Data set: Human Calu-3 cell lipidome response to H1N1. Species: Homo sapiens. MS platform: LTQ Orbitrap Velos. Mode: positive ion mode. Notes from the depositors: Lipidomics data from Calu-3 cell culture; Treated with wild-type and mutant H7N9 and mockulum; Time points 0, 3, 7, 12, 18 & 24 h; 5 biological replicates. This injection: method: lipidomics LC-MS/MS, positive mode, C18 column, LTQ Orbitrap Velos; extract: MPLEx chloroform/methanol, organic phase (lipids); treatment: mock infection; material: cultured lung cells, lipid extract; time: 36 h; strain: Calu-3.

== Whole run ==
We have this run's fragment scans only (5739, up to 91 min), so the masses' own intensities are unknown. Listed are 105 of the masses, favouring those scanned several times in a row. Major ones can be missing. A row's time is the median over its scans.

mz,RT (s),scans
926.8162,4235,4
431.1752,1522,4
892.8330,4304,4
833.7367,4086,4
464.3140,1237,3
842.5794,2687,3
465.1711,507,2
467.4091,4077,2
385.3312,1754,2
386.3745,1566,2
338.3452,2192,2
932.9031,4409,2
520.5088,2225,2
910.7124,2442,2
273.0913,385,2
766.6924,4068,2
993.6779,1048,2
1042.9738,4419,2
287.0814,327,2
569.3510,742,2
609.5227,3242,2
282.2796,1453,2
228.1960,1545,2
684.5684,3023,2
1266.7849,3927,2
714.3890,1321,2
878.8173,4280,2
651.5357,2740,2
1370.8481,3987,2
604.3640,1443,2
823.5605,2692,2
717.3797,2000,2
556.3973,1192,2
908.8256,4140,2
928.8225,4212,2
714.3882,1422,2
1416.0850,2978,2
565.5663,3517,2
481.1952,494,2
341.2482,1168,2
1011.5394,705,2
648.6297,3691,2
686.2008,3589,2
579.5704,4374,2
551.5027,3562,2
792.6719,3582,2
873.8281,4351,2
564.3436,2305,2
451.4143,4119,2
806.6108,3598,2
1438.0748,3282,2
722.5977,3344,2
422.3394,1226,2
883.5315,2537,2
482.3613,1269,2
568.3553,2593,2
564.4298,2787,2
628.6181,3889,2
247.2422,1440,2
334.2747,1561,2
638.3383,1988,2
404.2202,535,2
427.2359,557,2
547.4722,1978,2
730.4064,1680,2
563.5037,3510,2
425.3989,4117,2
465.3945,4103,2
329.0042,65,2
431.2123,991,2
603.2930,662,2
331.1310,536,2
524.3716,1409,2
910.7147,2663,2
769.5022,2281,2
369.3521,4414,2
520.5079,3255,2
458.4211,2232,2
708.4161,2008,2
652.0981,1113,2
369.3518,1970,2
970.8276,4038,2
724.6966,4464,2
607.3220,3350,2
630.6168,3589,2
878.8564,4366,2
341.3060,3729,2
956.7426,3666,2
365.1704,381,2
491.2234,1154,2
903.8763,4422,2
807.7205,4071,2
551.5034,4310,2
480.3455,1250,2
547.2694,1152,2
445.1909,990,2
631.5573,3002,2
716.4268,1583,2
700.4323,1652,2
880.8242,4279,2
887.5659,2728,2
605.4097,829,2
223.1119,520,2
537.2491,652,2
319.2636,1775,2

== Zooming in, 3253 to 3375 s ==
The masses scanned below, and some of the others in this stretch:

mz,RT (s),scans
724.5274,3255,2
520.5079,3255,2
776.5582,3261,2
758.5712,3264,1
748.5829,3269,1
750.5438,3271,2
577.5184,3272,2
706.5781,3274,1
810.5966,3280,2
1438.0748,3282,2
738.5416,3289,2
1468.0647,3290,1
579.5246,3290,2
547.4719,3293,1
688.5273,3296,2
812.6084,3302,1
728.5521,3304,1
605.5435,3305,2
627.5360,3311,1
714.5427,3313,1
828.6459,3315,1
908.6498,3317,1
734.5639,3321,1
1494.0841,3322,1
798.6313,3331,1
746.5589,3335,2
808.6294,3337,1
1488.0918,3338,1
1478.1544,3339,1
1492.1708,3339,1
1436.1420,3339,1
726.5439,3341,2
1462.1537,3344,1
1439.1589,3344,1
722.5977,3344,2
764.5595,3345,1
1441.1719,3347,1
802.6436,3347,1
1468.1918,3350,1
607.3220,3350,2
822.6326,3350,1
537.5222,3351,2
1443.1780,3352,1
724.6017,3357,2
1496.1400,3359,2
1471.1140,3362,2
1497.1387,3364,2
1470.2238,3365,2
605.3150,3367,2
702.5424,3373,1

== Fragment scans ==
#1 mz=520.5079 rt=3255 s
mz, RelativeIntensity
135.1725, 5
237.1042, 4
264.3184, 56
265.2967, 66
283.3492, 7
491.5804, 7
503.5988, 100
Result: The ion is C34H66NO2+. A better scan would help confirm this. Much of the strong signal is not assigned to this ion.

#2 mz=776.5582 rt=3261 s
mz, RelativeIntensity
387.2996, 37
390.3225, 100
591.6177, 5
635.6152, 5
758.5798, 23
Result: The ion is C45H79NO7P+. A better scan would help confirm this.

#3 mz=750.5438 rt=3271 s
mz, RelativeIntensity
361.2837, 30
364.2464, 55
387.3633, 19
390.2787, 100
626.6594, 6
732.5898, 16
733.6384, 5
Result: Ion formula probably C43H77NO7P+. Likely class: Glycerophospholipids.
Fragment ions:
- 390.2787: C27H36NO+
- 387.3633: C27H47O+

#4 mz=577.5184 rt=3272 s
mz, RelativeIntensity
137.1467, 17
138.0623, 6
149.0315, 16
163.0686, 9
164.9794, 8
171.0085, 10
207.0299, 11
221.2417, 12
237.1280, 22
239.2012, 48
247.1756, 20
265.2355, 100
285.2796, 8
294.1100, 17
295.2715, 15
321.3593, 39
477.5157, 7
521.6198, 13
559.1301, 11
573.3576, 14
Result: The ion is C37H69O4+. A better scan would help confirm this.

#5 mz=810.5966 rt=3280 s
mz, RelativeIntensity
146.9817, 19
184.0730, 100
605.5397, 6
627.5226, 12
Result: Likely formula C46H84NO8P ([M+H]+, ion C46H85NO8P+). Likely class: Glycerophospholipids.
Fragment ions:
- 627.5226: C40H69NO4+•
- 184.0730: C5H15NO4P+

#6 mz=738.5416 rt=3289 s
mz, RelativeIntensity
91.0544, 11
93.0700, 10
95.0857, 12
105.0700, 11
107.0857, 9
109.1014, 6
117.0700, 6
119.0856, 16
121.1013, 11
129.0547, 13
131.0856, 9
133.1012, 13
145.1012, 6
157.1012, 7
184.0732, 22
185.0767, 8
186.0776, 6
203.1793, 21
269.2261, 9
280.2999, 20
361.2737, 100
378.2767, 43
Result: The ion is C42H77NO7P+. Likely class: Glycerophospholipids.
Fragment ions:
- 378.2767: C19H41NO4P+
- 361.2737: C23H37O3+
- 280.2999: C19H38N+
- 269.2261: C20H29+
- 203.1793: C15H23+
- 184.0732: C5H15NO4P+
- 157.1012: C12H13+
- 145.1012: C11H13+
- 133.1012: C10H13+
- 131.0856: C10H11+
- 129.0547: C6H9O3+
- 121.1013: C9H13+
- 119.0856: C9H11+
- 117.0700: C9H9+
- 109.1014: C8H13+
- 107.0857: C8H11+
- 105.0700: C8H9+
- 95.0857: C7H11+
- 93.0700: C7H9+
- 91.0544: C7H7+

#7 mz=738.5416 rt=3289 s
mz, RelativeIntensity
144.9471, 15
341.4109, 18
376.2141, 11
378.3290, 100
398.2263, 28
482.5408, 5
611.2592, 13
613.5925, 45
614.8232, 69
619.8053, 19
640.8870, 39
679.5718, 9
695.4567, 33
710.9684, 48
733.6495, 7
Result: The ion is C42H77NO7P+. A better scan would help confirm this.

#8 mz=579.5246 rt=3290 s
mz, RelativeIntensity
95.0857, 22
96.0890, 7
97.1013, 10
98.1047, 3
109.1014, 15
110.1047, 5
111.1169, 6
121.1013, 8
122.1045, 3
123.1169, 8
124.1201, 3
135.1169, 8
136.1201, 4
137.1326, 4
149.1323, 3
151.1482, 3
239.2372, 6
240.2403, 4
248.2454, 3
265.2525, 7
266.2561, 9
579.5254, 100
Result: Small ions: 151.1482 C11H19+, 149.1323 C11H17+, 137.1326 C10H17+, 135.1169 C10H15+, 123.1169 C9H15+, 121.1013 C9H13+, 111.1169 C8H15+, 109.1014 C8H13+, 97.1013 C7H13+, 95.0857 C7H11+. Candidate ion formulas, none certain: C39H67N2O+, score 0.08.

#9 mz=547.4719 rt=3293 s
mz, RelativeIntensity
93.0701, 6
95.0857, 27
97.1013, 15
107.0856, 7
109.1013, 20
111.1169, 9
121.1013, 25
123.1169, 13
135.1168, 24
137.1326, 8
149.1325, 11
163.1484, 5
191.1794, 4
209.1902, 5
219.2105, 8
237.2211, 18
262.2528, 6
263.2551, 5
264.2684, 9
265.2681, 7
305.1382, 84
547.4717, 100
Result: The ion is C35H63O4+. Likely class: Glycerolipids.
Fragment ions:
- 547.4717: precursor
- 237.2211: C16H29O+
- 219.2105: C16H27+
- 209.1902: C14H25O+
- 191.1794: C14H23+
- 163.1484: C12H19+
- 149.1325: C11H17+
- 137.1326: C10H17+
- 135.1168: C10H15+
- 123.1169: C9H15+
- 121.1013: C9H13+
- 111.1169: C8H15+
- 109.1013: C8H13+
- 107.0856: C8H11+
- 97.1013: C7H13+
- 95.0857: C7H11+
- 93.0701: C7H9+

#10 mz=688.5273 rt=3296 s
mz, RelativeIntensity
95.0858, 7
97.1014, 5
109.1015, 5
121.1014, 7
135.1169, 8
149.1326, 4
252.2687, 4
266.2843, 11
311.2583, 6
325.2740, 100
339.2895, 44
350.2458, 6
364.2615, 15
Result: Likely formula C38H74NO7P ([M+H]+, ion C38H75NO7P+). Likely class: Glycerophospholipids.
Fragment ions:
- 364.2615: C18H39NO4P+
- 350.2458: C17H37NO4P+
- 339.2895: C21H39O3+
- 325.2740: C20H37O3+
- 311.2583: C19H35O3+
- 266.2843: C18H36N+
- 252.2687: C17H34N+
- 149.1326: C11H17+
- 135.1169: C10H15+
- 121.1014: C9H13+
- 109.1015: C8H13+
- 97.1014: C7H13+
- 95.0858: C7H11+

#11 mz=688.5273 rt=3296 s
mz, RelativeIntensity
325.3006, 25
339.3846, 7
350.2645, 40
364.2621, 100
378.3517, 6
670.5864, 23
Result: Likely formula C38H74NO7P ([M+H]+, ion C38H75NO7P+). Likely class: Glycerophospholipids. A better scan would help confirm this.

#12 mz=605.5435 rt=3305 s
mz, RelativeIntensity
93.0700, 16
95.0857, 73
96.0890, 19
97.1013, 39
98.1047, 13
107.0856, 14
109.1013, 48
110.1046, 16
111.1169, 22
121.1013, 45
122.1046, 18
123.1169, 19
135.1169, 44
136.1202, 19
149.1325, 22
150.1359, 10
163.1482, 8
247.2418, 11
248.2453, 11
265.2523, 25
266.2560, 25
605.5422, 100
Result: Small ions: 163.1482 C12H19+, 149.1325 C11H17+, 135.1169 C10H15+, 123.1169 C9H15+, 121.1013 C9H13+, 111.1169 C8H15+, 109.1013 C8H13+, 107.0856 C8H11+, 97.1013 C7H13+, 95.0857 C7H11+, 93.0700 C7H9+.

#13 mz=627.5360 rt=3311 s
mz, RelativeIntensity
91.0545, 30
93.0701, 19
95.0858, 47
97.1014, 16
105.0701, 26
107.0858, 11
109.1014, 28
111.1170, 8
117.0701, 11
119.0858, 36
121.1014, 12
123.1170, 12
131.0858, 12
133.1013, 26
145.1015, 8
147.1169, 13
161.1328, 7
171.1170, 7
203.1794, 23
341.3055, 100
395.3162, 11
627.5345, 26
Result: Likely formula C41H72O5 ([M+H-H2O]+, ion C41H71O4+). Likely class: Glycerolipids.
Fragment ions:
- 627.5345: precursor
- 395.3162: C24H43O4+
- 341.3055: C21H41O3+
- 203.1794: C15H23+
- 171.1170: C13H15+
- 161.1328: C12H17+
- 147.1169: C11H15+
- 145.1015: C11H13+
- 133.1013: C10H13+
- 131.0858: C10H11+
- 123.1170: C9H15+
- 121.1014: C9H13+
- 119.0858: C9H11+
- 117.0701: C9H9+
- 111.1170: C8H15+
- 109.1014: C8H13+
- 107.0858: C8H11+
- 105.0701: C8H9+
- 97.1014: C7H13+
- 95.0858: C7H11+
- 93.0701: C7H9+
- 91.0545: C7H7+

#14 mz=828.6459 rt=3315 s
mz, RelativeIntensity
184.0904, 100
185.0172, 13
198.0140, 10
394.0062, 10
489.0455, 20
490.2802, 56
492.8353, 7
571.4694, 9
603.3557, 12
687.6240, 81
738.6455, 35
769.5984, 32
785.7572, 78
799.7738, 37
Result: Fragments are those of a phosphatidylethanolamine. Mass fits PE 42:2, C47H90NO8P, as [M+H]+.
Fragment ions:
- 769.5984: C44H84NO7P+•

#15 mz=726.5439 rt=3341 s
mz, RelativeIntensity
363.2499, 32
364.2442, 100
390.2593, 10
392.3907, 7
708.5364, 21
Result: Ion formula probably C41H77NO7P+.

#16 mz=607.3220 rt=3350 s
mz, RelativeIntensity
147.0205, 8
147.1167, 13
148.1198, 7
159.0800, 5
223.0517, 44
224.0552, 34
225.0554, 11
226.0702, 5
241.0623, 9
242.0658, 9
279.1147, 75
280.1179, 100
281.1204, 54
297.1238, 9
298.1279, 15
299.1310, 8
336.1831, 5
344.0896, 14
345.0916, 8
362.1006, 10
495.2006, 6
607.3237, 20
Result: Ion formula probably C33H51O6P2+. The selected precursor is its M+2 isotope peak.

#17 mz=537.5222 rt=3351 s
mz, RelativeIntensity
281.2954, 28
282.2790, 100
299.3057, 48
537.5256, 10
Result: Unassigned.

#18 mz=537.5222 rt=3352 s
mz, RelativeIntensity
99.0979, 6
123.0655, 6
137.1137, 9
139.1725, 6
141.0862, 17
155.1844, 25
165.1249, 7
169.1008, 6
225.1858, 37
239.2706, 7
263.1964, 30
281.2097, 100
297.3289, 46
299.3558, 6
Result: Small ions: 169.1008 C13H13+, 123.0655 C4H11O4+.

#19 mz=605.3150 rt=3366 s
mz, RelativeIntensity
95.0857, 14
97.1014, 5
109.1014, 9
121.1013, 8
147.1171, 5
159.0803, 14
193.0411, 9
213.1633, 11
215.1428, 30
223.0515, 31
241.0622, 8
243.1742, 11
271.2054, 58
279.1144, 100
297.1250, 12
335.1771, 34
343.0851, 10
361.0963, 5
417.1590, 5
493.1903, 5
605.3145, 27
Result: Tentative: Bis (2,4-di-tert-butylphenyl) pentaerythritol diphosphite (C33H50O6P2, [M+H]+), C1OP(Oc2ccc(C(C)(C)C)cc2C(C)(C)C)OCC12COP(Oc1ccc(C(C)(C)C)cc1C(C)(C)C)OC2, or a close isomer.
Fragment ions:
- 605.3145: precursor
- 335.1771: C19H28O3P+
- 279.1144: C15H20O3P+
- 271.2054: C19H27O+
- 243.1742: C17H23O+
- 223.0515: C11H12O3P+
- 215.1428: C15H19O+
- 213.1633: C16H21+
- 159.0803: C11H11O+

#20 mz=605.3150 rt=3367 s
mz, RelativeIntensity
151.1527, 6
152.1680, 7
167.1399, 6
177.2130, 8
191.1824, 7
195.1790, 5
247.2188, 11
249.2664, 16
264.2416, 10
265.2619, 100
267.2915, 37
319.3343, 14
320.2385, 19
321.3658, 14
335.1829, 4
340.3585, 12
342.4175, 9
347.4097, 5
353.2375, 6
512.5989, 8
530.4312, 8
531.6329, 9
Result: The ion is C33H51O6P2+. A better scan would help confirm this.

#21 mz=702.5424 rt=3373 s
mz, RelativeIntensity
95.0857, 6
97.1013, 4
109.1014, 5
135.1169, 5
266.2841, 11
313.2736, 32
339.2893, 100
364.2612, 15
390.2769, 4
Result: Likely formula C39H76NO7P ([M+H]+, ion C39H77NO7P+). Likely class: Glycerophospholipids.
Fragment ions:
- 390.2769: C20H41NO4P+
- 364.2612: C18H39NO4P+
- 339.2893: C21H39O3+
- 313.2736: C19H37O3+
- 266.2841: C18H36N+
- 135.1169: C10H15+
- 109.1014: C8H13+
- 97.1013: C7H13+
- 95.0857: C7H11+

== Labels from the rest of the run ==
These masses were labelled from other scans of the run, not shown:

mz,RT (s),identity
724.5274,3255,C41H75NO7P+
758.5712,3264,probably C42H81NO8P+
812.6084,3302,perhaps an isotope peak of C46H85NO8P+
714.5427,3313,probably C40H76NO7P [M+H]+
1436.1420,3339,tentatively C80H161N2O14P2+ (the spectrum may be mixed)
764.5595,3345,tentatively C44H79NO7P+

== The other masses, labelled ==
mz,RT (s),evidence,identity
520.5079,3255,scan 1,probably C34H66NO2+ (the spectrum may be mixed)
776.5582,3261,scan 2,probably C45H79NO7P+
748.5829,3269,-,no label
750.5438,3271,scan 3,tentatively C43H77NO7P+
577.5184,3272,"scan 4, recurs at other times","probably C37H69O4+ (perhaps background, or a peak's tail)"
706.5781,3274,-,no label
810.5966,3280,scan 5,probably C46H84NO8P [M+H]+
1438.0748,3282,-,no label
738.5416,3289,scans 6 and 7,C42H77NO7P+
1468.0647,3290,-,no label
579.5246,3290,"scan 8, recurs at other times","no label (perhaps background, or a peak's tail)"
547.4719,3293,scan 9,C35H63O4+
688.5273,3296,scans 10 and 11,probably C38H74NO7P [M+H]+
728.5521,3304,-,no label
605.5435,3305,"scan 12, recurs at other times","no label (perhaps background, or a peak's tail)"
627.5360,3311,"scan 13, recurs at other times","probably C41H72O5 [M+H-H2O]+ (perhaps background, or a peak's tail)"
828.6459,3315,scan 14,"PE 42:2, C47H90NO8P [M+H]+"
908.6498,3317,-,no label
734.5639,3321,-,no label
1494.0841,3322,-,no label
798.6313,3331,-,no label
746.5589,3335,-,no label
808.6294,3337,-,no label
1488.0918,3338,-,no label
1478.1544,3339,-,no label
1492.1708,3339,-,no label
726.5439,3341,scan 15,tentatively C41H77NO7P+
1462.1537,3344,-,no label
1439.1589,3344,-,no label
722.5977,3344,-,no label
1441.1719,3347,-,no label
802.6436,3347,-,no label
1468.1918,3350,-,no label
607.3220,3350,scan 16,perhaps an isotope peak of C33H51O6P2+
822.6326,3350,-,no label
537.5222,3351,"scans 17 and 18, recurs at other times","no label (perhaps background, or a peak's tail)"
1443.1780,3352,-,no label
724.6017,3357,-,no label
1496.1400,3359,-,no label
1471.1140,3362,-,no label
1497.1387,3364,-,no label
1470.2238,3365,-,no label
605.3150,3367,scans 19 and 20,"tentatively Bis (2,4-di-tert-butylphenyl) pentaerythritol diphosphite or an isomer, C33H50O6P2 [M+H]+, usually a lab contaminant"
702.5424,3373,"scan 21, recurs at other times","probably C39H76NO7P [M+H]+ (perhaps background, or a peak's tail)"